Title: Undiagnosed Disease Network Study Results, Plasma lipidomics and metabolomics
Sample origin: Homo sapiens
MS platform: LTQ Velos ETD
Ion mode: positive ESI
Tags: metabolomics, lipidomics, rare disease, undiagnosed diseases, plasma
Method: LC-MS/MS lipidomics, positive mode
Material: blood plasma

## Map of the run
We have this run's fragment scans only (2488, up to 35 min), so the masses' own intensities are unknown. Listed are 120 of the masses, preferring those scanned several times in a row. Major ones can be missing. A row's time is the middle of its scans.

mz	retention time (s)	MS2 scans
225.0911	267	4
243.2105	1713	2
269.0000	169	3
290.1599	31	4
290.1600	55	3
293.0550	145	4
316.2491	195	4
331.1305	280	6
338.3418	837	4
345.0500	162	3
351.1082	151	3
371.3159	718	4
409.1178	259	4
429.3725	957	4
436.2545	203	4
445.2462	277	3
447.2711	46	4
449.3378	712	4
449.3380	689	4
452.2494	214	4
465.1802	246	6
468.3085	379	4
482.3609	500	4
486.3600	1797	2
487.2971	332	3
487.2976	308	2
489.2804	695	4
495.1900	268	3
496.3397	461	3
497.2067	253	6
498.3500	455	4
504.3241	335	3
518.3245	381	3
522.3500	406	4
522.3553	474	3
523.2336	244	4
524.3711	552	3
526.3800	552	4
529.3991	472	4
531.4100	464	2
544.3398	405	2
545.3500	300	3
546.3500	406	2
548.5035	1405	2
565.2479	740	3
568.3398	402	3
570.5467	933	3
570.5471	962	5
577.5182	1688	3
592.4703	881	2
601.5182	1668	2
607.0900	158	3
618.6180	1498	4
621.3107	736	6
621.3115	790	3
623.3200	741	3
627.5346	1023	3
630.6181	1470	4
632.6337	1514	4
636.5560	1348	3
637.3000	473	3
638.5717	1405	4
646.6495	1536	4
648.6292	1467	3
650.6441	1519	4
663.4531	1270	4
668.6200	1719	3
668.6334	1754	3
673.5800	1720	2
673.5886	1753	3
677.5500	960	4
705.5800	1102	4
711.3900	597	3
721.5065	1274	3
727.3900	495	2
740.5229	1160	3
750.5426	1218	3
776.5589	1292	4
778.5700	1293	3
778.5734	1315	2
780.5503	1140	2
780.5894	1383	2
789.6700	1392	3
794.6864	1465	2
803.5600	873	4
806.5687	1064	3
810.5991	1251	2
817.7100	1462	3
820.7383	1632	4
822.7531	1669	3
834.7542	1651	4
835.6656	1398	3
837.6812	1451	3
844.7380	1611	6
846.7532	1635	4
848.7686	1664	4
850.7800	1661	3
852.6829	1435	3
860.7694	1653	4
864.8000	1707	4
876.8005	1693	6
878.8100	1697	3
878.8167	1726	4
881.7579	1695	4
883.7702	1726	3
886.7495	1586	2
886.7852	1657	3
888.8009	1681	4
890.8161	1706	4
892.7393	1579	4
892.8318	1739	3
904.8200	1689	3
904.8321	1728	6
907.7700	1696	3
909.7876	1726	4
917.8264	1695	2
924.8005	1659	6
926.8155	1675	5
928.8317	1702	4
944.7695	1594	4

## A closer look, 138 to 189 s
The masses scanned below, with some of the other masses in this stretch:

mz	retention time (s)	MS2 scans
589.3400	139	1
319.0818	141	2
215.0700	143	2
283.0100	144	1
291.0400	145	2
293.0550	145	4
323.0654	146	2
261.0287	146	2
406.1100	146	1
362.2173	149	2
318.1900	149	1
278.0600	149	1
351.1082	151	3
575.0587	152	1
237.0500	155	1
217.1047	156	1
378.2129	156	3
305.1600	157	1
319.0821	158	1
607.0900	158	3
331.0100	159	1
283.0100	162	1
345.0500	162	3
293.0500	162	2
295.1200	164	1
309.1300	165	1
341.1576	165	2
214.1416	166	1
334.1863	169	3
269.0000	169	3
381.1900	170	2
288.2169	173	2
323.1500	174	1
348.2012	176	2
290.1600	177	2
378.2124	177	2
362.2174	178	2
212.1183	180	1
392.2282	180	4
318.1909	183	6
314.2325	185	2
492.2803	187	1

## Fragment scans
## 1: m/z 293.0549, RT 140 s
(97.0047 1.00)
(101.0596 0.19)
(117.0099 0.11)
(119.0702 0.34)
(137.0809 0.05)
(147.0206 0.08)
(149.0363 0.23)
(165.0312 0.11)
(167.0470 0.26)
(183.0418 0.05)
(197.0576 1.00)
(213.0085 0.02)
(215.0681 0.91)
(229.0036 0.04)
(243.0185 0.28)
Reads as inorganic or metal-containing ion. A better scan would help confirm this. Confidence 0.78.

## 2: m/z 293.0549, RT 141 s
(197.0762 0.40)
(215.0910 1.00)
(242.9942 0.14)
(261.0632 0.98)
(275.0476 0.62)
Reads as inorganic or metal-containing ion. A better scan would help confirm this. Confidence 0.78.

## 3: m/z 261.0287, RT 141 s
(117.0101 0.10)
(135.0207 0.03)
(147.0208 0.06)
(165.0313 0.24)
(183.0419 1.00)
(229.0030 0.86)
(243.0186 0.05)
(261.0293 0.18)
Reads as metal adduct ion. Confidence 0.72.

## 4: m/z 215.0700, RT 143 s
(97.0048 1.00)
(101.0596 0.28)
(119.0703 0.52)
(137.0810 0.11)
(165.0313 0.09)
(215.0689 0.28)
Ion formula probably C13H11O3+. Possibly formed in the source. Some main peaks are unassigned, so the spectrum may be mixed.

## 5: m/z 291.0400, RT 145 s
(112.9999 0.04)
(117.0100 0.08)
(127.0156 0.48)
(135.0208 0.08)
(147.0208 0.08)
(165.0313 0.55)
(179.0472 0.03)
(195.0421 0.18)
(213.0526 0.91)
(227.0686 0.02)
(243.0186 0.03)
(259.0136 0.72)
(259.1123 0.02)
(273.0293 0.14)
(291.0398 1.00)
Reads as metal adduct ion. Confidence 0.50.

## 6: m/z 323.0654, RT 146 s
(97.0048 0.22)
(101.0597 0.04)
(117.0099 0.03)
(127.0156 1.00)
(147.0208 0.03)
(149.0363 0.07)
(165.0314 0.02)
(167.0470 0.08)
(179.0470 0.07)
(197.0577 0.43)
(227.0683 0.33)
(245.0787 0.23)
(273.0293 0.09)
Ion formula probably C8H21O9P2+. Confidence 0.63.
Peak assignments:
97.0048 = CH6O3P+
127.0156 = C2H8O4P+ (C6H13O5P lost)
149.0363 = C5H10O3P+
167.0470 = C5H12O4P+ (C3H9O5P lost)
179.0470 = C6H12O4P+
197.0577 = C6H14O5P+ (C2H7O4P lost)
227.0683 = C7H16O6P+ (CH5O3P lost)
273.0293 = C7H15O7P2+

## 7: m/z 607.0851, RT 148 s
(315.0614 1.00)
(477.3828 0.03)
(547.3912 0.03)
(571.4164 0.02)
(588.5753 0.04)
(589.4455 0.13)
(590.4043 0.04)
Ranked ion formulas (unconfirmed): C25H23N2O14S+, score 0.14; C28H19N2O14+, score 0.14. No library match.

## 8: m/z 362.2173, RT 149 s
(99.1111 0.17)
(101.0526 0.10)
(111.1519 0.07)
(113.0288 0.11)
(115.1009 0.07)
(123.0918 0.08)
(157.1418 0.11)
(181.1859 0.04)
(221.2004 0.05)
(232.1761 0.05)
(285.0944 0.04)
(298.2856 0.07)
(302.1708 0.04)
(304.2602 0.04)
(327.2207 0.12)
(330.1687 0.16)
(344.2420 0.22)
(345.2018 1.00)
Ion formula C17H32NO7+; adduct and structure open. A better scan would help confirm this.

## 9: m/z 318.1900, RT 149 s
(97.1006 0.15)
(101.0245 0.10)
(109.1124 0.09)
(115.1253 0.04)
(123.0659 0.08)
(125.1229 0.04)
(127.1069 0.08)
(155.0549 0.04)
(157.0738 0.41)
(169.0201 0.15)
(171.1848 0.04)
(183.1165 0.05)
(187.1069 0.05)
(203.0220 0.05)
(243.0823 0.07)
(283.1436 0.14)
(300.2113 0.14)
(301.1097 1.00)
Ion formula C15H28NO6+; adduct and structure open. A better scan would help confirm this. Some main peaks are unassigned, so the spectrum may be mixed.

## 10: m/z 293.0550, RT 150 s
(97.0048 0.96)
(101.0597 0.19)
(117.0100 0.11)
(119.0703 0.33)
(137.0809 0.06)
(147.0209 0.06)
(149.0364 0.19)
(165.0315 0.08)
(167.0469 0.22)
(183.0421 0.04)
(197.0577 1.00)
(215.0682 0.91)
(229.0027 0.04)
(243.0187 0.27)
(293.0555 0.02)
Reads as inorganic or metal-containing ion. A better scan would help confirm this. Confidence 0.78.

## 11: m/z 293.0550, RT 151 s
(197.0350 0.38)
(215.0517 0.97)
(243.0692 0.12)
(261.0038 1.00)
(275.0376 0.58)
Reads as inorganic or metal-containing ion. A better scan would help confirm this. Confidence 0.78.

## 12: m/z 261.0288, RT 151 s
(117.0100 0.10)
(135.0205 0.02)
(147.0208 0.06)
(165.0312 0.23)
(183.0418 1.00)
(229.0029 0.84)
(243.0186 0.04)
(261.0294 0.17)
Reads as metal adduct ion. Confidence 0.72.

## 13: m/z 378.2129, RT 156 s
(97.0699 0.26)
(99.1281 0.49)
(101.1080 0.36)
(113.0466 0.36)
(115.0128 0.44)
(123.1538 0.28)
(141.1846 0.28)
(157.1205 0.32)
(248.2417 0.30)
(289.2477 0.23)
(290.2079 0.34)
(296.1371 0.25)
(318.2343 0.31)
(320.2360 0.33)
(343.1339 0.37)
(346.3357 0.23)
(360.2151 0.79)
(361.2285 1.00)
Fragments with one fitting formula: 101.1080 C5H13N2+. No formula scored well. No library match.

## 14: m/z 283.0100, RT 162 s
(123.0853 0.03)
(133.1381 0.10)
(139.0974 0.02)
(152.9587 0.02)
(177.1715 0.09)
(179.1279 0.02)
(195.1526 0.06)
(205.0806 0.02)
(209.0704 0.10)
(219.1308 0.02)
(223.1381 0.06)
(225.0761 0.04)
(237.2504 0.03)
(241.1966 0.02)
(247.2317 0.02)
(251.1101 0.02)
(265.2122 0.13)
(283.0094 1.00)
No formula scored well. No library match.

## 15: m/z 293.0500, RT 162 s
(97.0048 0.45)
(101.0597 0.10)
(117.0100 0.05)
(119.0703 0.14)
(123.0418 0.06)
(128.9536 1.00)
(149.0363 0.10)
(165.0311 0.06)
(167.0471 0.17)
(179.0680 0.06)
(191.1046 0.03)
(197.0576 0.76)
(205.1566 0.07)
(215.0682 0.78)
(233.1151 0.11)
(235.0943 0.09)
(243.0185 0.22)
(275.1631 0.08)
Fragments with one fitting formula: 119.0703 C5H11O3+, 101.0597 C5H9O2+. No formula scored well. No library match.

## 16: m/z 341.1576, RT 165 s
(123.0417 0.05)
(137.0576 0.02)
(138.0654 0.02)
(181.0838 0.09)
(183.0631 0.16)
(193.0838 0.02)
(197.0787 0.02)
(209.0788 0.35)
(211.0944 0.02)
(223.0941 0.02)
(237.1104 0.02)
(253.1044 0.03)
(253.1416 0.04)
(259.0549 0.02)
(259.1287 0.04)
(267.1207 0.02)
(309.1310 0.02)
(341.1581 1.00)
C15H26NaO7+; most likely C15H26O7 as [M+Na]+. No structure assigned. Confidence 0.76.
Peak assignments:
123.0417 = C5H8NaO2+
137.0576 = C6H10NaO2+
181.0838 = C8H14NaO3+ (C7H12O4 lost)
183.0631 = C7H12NaO4+ (C8H14O3 lost)
193.0838 = C9H14NaO3+ (C6H12O4 lost)
197.0787 = C8H14NaO4+ (C7H12O3 lost)
209.0788 = C9H14NaO4+ (C6H12O3 lost)
211.0944 = C9H16NaO4+ (C6H10O3 lost)
223.0941 = C10H16NaO4+ (C5H10O3 lost)
237.1104 = C11H18NaO4+ (C4H8O3 lost)
253.1044 = C11H18NaO5+ (C4H8O2 lost)
253.1416 = C12H22NaO4+ (C3H4O3 lost)
267.1207 = C12H20NaO5+ (C3H6O2 lost)
309.1310 = C14H22NaO6+ (CH4O lost)
341.1581 = C15H26NaO7+ (precursor)

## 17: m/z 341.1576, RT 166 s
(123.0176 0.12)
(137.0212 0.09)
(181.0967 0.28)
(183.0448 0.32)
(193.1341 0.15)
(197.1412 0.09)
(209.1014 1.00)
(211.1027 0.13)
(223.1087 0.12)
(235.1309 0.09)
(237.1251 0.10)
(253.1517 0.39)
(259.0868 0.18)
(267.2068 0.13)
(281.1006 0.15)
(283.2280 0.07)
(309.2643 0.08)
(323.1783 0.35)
Ion formula probably C15H26NaO7+. A better scan would help confirm this.

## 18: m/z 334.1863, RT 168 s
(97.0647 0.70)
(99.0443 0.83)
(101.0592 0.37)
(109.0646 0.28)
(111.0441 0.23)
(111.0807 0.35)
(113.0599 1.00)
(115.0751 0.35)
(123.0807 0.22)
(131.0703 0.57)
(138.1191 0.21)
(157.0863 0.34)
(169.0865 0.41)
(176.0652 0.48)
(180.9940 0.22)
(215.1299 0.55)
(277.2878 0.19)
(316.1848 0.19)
Ranked ion formulas (unconfirmed): C15H28NO7+, score 0.63. Under C15H28NO7+: assigned ions: 169.0865 C9H13O3+, 157.0863 C8H13O3+, 131.0703 C6H11O3+, 123.0807 C8H11O+, 115.0751 C6H11O2+, 113.0599 C6H9O2+, 111.0807 C7H11O+, 111.0441 C6H7O2+, 109.0646 C7H9O+, 101.0592 C5H9O2+, 99.0443 C5H7O2+, 97.0647 C6H9O+. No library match.

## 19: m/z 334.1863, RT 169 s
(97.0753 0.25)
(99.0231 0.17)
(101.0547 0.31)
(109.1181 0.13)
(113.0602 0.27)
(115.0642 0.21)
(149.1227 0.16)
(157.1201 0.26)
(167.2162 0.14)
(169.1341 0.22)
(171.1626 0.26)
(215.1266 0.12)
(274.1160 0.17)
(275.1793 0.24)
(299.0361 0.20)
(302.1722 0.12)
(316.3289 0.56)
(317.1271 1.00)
Ion formula probably C15H28NO7+. A better scan would help confirm this.

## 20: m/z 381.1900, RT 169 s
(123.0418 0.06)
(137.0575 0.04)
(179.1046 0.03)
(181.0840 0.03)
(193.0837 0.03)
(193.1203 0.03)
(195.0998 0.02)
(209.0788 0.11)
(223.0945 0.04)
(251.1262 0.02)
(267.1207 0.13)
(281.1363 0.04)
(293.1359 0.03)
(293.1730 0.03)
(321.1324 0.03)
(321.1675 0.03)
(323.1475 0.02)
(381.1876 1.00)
C18H30NaO7+; most likely C18H30O7 as [M+Na]+. No structure assigned. Confidence 0.86.
Peak assignments:
123.0418 = C5H8NaO2+
137.0575 = C6H10NaO2+
179.1046 = C9H16NaO2+
181.0840 = C8H14NaO3+
193.0837 = C9H14NaO3+ (C9H16O4 lost)
193.1203 = C10H18NaO2+ (C8H12O5 lost)
195.0998 = C9H16NaO3+ (C9H14O4 lost)
209.0788 = C9H14NaO4+ (C9H16O3 lost)
223.0945 = C10H16NaO4+ (C8H14O3 lost)
251.1262 = C12H20NaO4+ (C6H10O3 lost)
267.1207 = C12H20NaO5+ (C6H10O2 lost)
281.1363 = C13H22NaO5+ (C5H8O2 lost)
293.1359 = C14H22NaO5+ (C4H8O2 lost)
293.1730 = C15H26NaO4+ (C3H4O3 lost)
321.1324 = C15H22NaO6+ (C3H8O lost)
321.1675 = C16H26NaO5+ (C2H4O2 lost)
323.1475 = C15H24NaO6+ (C3H6O lost)
381.1876 = C18H30NaO7+ (precursor)

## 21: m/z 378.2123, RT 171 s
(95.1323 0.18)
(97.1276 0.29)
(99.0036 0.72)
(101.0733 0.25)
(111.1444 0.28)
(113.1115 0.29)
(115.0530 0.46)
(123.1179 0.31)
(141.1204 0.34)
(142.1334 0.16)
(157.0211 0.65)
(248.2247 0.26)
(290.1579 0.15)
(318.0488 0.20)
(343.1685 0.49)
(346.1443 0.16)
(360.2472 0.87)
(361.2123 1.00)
Fragments with one fitting formula: 142.1334 C7H16N3+. No formula scored well. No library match.

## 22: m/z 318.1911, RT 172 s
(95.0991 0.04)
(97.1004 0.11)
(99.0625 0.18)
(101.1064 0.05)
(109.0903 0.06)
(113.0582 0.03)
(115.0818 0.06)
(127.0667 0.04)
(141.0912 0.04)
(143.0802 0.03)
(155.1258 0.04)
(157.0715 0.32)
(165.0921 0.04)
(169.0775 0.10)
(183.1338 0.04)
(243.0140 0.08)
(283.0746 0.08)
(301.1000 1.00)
Ion formula C15H28NO6+; adduct and structure open. A better scan would help confirm this. Some main peaks are unassigned, so the spectrum may be mixed.

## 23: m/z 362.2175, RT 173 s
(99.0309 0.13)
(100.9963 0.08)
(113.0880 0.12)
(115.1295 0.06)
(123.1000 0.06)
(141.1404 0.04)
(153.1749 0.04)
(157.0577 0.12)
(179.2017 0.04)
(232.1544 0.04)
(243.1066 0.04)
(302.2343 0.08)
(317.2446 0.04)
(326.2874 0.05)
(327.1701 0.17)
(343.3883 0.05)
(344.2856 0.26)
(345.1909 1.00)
C17H32NO7+; most likely C17H28O7 as [M+NH4]+. No structure assigned. A better scan would help confirm this. Confidence 0.75.
Peak assignments:
232.1544 = C11H22NO4+ (C6H10O3 lost)
345.1909 = C17H29O7+ (NH3 lost)

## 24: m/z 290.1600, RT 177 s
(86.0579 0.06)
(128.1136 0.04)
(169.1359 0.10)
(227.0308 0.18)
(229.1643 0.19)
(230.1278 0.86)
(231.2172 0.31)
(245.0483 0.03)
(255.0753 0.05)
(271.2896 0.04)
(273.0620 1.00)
Ion formula C13H24NO6+; adduct and structure open. A better scan would help confirm this.

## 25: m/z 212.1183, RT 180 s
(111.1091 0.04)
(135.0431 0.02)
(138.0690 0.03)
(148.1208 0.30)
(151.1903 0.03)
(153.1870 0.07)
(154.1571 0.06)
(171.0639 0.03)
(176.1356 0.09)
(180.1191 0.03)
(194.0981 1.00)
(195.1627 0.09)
Ion formula probably C13H14N3+. A better scan would help confirm this.

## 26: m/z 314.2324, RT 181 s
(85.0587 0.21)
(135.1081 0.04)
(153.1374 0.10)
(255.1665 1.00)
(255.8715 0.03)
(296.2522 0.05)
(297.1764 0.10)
Ion formula probably C17H32NO4+. A better scan would help confirm this.

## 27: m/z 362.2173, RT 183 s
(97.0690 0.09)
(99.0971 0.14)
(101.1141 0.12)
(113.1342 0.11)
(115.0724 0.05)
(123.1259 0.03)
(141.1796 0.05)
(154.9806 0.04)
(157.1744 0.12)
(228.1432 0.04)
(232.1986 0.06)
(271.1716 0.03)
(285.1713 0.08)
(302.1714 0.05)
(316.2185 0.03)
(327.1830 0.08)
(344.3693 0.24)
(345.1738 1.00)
Ion formula C17H32NO7+; adduct and structure open. A better scan would help confirm this. Some main peaks are unassigned, so the spectrum may be mixed.

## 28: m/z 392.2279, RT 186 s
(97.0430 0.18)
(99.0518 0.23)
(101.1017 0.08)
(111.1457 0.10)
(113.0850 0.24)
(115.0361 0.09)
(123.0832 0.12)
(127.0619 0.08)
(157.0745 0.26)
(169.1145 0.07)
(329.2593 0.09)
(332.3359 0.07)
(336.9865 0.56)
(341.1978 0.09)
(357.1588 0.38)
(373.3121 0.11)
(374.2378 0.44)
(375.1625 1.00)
Ion formula probably C19H30N5O4+. A better scan would help confirm this.

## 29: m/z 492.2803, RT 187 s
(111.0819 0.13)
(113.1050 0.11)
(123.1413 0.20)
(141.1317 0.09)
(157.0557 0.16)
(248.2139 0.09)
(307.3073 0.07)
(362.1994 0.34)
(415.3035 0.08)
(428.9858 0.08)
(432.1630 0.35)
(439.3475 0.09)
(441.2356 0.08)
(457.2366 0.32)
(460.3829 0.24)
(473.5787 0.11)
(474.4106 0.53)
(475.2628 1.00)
Ion formula C23H42NO10+; adduct and structure open. A better scan would help confirm this.

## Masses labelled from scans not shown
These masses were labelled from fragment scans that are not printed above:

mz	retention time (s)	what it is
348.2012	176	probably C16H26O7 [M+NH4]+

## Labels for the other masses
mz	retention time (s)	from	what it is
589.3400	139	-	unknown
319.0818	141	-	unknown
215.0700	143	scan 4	tentatively C13H11O3+ (the spectrum may be mixed)
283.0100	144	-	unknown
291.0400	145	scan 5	probably a metal adduct ion
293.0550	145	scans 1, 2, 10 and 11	probably an inorganic or metal-containing ion
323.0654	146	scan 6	tentatively C8H21O9P2+
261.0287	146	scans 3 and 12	probably a metal adduct ion
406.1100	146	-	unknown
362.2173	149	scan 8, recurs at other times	probably C17H32NO7+ (perhaps background, or a peak's tail)
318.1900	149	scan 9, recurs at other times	probably C15H28NO6+ (the spectrum may be mixed) (perhaps background, or a peak's tail)
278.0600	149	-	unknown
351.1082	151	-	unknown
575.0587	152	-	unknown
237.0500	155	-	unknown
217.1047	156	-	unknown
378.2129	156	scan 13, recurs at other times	unknown (perhaps background, or a peak's tail)
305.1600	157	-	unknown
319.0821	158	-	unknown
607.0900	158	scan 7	unknown
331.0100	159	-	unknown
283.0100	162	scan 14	unknown
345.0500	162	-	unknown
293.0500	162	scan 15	unknown
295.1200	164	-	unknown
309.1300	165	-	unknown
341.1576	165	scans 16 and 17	probably C15H26O7 [M+Na]+
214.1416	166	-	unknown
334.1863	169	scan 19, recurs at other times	tentatively C15H28NO7+ (perhaps background, or a peak's tail)
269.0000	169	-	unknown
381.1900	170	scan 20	probably C18H30O7 [M+Na]+
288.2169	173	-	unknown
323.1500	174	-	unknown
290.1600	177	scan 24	probably C13H24NO6+
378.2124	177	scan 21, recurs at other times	unknown (perhaps background, or a peak's tail)
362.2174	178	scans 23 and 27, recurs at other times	probably C17H28O7 [M+NH4]+ (perhaps background, or a peak's tail)
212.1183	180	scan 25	tentatively C13H14N3+
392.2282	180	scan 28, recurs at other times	tentatively C19H30N5O4+ (perhaps background, or a peak's tail)
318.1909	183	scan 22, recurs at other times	probably C15H28NO6+ (the spectrum may be mixed) (perhaps background, or a peak's tail)
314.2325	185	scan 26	tentatively C17H32NO4+
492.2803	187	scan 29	probably C23H42NO10+